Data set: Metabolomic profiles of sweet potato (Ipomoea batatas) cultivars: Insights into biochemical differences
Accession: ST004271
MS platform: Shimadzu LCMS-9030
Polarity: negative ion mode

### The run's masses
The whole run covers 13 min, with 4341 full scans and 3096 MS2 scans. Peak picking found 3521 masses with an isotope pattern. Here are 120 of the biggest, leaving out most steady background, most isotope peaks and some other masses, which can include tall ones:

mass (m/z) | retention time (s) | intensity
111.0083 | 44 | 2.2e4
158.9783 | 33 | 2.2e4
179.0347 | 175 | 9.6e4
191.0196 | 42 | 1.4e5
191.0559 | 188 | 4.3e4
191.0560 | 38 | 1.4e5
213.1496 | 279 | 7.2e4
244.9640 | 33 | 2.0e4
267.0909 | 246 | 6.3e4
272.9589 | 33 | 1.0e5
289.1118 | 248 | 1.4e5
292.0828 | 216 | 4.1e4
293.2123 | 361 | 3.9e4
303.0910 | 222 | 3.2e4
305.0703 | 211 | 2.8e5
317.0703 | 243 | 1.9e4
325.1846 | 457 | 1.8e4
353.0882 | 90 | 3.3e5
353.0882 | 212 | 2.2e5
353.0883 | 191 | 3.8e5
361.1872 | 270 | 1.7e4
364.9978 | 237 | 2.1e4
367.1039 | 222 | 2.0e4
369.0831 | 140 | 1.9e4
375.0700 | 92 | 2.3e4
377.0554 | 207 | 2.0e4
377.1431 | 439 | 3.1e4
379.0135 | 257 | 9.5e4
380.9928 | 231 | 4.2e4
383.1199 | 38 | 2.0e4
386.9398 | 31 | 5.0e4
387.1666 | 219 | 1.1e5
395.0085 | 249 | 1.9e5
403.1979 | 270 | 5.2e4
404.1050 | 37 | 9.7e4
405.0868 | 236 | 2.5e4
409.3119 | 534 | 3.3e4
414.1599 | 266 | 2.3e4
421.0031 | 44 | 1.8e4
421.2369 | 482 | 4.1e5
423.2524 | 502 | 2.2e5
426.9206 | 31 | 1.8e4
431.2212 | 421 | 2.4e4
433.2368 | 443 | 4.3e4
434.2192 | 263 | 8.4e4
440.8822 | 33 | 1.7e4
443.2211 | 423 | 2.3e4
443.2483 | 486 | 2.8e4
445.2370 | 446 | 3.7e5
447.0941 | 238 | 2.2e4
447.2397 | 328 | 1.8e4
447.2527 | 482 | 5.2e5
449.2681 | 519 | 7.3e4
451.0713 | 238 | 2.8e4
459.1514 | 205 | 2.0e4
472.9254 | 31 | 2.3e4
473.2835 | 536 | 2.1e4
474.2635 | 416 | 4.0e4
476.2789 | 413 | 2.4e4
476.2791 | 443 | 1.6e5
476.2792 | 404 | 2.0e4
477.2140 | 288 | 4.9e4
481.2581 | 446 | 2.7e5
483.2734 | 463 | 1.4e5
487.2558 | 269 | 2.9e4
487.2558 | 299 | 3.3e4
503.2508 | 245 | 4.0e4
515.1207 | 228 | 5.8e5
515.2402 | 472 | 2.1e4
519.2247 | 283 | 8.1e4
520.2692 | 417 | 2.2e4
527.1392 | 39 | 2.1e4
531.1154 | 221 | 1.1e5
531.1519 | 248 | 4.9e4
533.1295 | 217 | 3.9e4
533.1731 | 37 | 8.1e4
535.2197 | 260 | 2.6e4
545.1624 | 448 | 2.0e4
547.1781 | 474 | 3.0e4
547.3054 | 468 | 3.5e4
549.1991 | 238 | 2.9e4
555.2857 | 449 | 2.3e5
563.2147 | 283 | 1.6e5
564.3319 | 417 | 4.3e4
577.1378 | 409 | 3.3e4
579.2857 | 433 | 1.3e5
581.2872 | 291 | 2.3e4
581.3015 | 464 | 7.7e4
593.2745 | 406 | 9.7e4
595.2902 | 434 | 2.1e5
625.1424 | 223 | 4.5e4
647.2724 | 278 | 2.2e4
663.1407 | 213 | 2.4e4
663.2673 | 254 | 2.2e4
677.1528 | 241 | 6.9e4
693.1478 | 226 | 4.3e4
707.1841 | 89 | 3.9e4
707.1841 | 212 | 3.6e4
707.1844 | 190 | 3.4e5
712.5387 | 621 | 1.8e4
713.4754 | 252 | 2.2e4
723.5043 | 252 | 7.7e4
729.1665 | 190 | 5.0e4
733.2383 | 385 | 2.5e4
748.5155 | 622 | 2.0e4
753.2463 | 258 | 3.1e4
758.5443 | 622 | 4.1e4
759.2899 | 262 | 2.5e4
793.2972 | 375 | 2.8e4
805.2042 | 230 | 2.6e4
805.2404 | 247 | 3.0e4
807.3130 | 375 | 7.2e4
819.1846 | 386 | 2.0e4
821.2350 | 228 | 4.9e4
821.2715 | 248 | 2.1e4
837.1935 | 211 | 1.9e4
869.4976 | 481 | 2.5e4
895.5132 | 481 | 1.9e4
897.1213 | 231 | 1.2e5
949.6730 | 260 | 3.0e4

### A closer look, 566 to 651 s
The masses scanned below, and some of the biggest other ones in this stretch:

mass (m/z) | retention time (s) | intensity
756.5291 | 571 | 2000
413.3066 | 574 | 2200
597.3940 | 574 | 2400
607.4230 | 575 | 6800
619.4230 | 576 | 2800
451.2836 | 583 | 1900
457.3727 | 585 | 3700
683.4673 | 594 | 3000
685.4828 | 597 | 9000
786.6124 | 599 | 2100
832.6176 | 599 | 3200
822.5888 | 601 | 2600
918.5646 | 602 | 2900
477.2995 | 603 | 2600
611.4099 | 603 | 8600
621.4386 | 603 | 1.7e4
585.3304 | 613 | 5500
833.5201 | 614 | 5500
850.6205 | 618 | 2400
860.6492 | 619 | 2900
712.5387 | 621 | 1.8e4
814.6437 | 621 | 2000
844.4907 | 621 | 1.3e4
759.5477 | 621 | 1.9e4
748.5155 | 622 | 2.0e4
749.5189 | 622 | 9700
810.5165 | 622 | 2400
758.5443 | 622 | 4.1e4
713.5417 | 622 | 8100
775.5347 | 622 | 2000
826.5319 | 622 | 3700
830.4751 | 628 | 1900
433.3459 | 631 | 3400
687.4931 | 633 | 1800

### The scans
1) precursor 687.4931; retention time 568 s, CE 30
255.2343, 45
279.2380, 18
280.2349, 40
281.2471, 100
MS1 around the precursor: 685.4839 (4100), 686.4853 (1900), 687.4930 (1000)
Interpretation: Ion formula probably C38H70O8P-. The selected precursor is its M+2 isotope peak.

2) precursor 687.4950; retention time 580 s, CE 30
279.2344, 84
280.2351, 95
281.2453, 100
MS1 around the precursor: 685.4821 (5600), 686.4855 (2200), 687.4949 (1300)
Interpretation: Ion formula C38H72O8P-; adduct and structure open. A better scan would help confirm this.

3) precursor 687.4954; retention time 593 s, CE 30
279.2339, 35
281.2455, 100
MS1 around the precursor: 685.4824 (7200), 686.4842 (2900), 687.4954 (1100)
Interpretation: Ion formula probably C38H72O8P-. A better scan would help confirm this. Some main peaks are unassigned, so the spectrum may be mixed.

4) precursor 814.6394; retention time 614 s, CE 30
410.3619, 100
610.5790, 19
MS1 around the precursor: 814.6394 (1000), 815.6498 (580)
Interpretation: A weak lead: HexCer 40:1;O4, C46H89NO10, [M-H]-. A better scan would help confirm this. Confidence 0.67.
Fragment ions:
410.3619 = C25H48NO3-
610.5790 = C38H76NO4-

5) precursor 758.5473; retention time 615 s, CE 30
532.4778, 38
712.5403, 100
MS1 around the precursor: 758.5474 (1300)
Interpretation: Ion formula C41H76NO11-; adduct and structure open. A better scan would help confirm this.

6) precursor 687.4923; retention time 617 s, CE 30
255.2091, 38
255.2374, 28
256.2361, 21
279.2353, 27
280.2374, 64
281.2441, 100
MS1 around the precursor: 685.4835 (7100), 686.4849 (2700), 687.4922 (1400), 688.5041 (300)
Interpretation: Ion formula probably C38H70O8P-. The selected precursor is its M+2 isotope peak.

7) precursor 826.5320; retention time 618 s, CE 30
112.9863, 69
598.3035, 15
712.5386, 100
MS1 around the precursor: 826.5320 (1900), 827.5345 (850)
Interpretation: Appears at about the same time as scan 5, and together they fit one molecule, C40H75NO9, as [M+HCOO]- there and [M+HCOO+HCOONa]- here. The ion is then C42H77NNaO13-.
Fragment ions:
112.9863 = C2H2NaO4-
712.5386 = C40H74NO9-

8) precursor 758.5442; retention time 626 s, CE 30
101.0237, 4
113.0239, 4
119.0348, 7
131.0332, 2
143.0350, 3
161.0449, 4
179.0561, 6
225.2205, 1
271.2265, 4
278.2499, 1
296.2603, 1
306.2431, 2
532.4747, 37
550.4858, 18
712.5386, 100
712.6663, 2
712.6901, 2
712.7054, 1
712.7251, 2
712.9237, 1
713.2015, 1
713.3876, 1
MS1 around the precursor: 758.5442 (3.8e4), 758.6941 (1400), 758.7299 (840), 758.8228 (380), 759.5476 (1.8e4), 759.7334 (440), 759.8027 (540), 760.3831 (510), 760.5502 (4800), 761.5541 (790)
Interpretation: Ion formula C41H76NO11-; adduct and structure open. Confidence 1.00.
Fragment ions:
101.0237 = C4H5O3-
113.0239 = C5H5O3-
119.0348 = C4H7O4-
179.0561 = C6H11O6-
532.4747 = C34H62NO3-
550.4858 = C34H64NO4-
712.5386 = C40H74NO9- (CH2O2 lost)

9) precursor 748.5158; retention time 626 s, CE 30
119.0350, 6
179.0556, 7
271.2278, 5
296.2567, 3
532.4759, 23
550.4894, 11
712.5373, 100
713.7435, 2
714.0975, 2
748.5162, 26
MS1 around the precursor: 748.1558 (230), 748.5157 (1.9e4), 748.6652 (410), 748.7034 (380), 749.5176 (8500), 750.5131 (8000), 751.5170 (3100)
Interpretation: Comes out with scan 5, and together they fit one molecule, C40H75NO9, as [M+HCOO]- there and [M+Cl]- here. So this ion is probably C40H75ClNO9-.
Fragment ions:
119.0350 = C4H7O4-
179.0556 = C6H11O6-
271.2278 = C16H31O3-
532.4759 = C36H65Cl-•
712.5373 = C40H74NO9- (HCl lost)
748.5162 = C40H75ClNO9- precursor

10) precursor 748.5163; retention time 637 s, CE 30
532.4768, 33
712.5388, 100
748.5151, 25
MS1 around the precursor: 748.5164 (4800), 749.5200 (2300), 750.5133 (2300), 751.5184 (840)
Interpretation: This mass peaks at the same time as that of scan 5, and the two masses fit one molecule, C40H75NO9, as [M+HCOO]- there and [M+Cl]- here. That would make the ion C40H75ClNO9-.
Fragment ions:
532.4768 = C36H65Cl-•
712.5388 = C40H74NO9- (HCl lost)
748.5151 = C40H75ClNO9- precursor

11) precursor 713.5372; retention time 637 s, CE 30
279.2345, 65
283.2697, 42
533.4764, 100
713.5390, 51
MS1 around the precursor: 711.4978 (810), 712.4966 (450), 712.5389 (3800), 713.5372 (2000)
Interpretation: Ion formula probably C44H73O7-. A better scan would help confirm this.

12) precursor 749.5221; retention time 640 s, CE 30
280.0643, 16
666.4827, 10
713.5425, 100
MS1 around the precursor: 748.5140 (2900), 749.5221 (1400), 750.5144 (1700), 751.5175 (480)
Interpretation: Comes out with scan 11, and together they fit one molecule, C44H74O7, as [M-H]- there and [M+Cl]- here. Without that clue: A weak lead: HexCer 34:2;O3, C40H75NO9, [M+Cl]-. The selected precursor is its M+1 isotope peak. Confidence 0.61.

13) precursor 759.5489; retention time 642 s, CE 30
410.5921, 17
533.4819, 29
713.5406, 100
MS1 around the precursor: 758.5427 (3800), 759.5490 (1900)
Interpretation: Appears at about the same time as scan 11, and the two masses fit one molecule, C44H74O7, as [M-H]- there and [M+HCOO]- here. Without that clue: Ion formula probably C41H76NO11-. The selected precursor is its M+1 isotope peak.

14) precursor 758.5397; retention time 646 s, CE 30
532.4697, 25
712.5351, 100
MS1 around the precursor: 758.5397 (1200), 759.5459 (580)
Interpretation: This mass peaks at the same time as that of scan 9, and together they fit one molecule, C40H75NO9, as [M+Cl]- there and [M+HCOO]- here. The ion is then C41H76NO11-.
Fragment ions:
712.5351 = C40H74NO9- (CH2O2 lost)

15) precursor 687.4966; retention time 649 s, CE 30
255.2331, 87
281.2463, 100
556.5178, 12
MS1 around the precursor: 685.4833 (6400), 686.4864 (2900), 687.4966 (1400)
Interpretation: Ion formula probably C38H72O8P-. A better scan would help confirm this.

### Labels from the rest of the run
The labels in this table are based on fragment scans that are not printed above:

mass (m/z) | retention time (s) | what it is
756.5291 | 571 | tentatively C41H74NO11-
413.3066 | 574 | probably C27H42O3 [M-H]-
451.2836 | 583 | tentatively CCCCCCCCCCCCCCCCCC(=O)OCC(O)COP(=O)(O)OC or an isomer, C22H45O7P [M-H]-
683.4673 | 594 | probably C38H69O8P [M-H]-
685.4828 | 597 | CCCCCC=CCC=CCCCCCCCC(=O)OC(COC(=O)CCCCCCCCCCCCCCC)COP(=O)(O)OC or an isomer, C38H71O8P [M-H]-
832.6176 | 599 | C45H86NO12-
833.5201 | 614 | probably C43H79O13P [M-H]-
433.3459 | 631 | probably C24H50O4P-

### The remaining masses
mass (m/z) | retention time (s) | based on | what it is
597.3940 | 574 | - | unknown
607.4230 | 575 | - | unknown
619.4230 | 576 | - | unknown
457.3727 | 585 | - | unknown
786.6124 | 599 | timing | probably [M-H]- of the molecule that gives 832.6176 (C44H85NO10)
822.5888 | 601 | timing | probably [M+Cl]- of the molecule that gives 832.6176 (C44H85NO10)
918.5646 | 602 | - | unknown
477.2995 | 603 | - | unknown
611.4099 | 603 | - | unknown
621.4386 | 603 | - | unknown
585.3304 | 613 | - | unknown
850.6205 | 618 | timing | probably [M+Cl]- of the molecule that gives 814.6437 (tentatively HexCer 40:1;O4)
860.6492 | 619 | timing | probably [M+HCOO]- of the molecule that gives 814.6437 (tentatively HexCer 40:1;O4)
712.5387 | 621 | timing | probably [M-H]- of the molecule that gives 748.5155 (C40H75NO9)
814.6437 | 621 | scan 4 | tentatively HexCer 40:1;O4, C46H89NO10 [M-H]-
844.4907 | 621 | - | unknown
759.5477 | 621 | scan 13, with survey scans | probably an isotope peak of 758.5443
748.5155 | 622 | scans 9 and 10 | probably C40H75NO9 [M+Cl]-
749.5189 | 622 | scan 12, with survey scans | probably an isotope peak of 748.5155
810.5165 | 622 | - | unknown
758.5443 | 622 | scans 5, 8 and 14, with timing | probably [M+HCOO]- of the molecule that gives 748.5155 (C40H75NO9)
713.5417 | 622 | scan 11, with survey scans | probably an isotope peak of 712.5387, and not the ion that its scan alone suggests
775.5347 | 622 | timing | probably [M+NO3]- of the molecule that gives 748.5155 (C40H75NO9)
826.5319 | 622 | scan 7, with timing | probably C42H77NNaO13-, though it may just be [M+CF3COO]- of the molecule that gives 748.5155 (C40H75NO9)
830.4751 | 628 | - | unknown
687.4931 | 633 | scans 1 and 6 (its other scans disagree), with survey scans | probably an isotope peak of 685.4828

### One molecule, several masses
- At 599 s, 3 masses probably come from one molecule, C44H85NO10: 832.6176 [M+HCOO]-, 786.6124 [M-H]- and 822.5888 [M+Cl]-.
- At 621 s, 3 masses probably come from one molecule, tentatively HexCer 40:1;O4 (C46H89NO10): 814.6437 [M-H]-, 860.6492 [M+HCOO]- and 850.6205 [M+Cl]-.
- At 622 s, 4 masses probably come from one molecule, C40H75NO9: 748.5155 [M+Cl]-, 712.5387 [M-H]-, 758.5443 [M+HCOO]- and 775.5347 [M+NO3]-.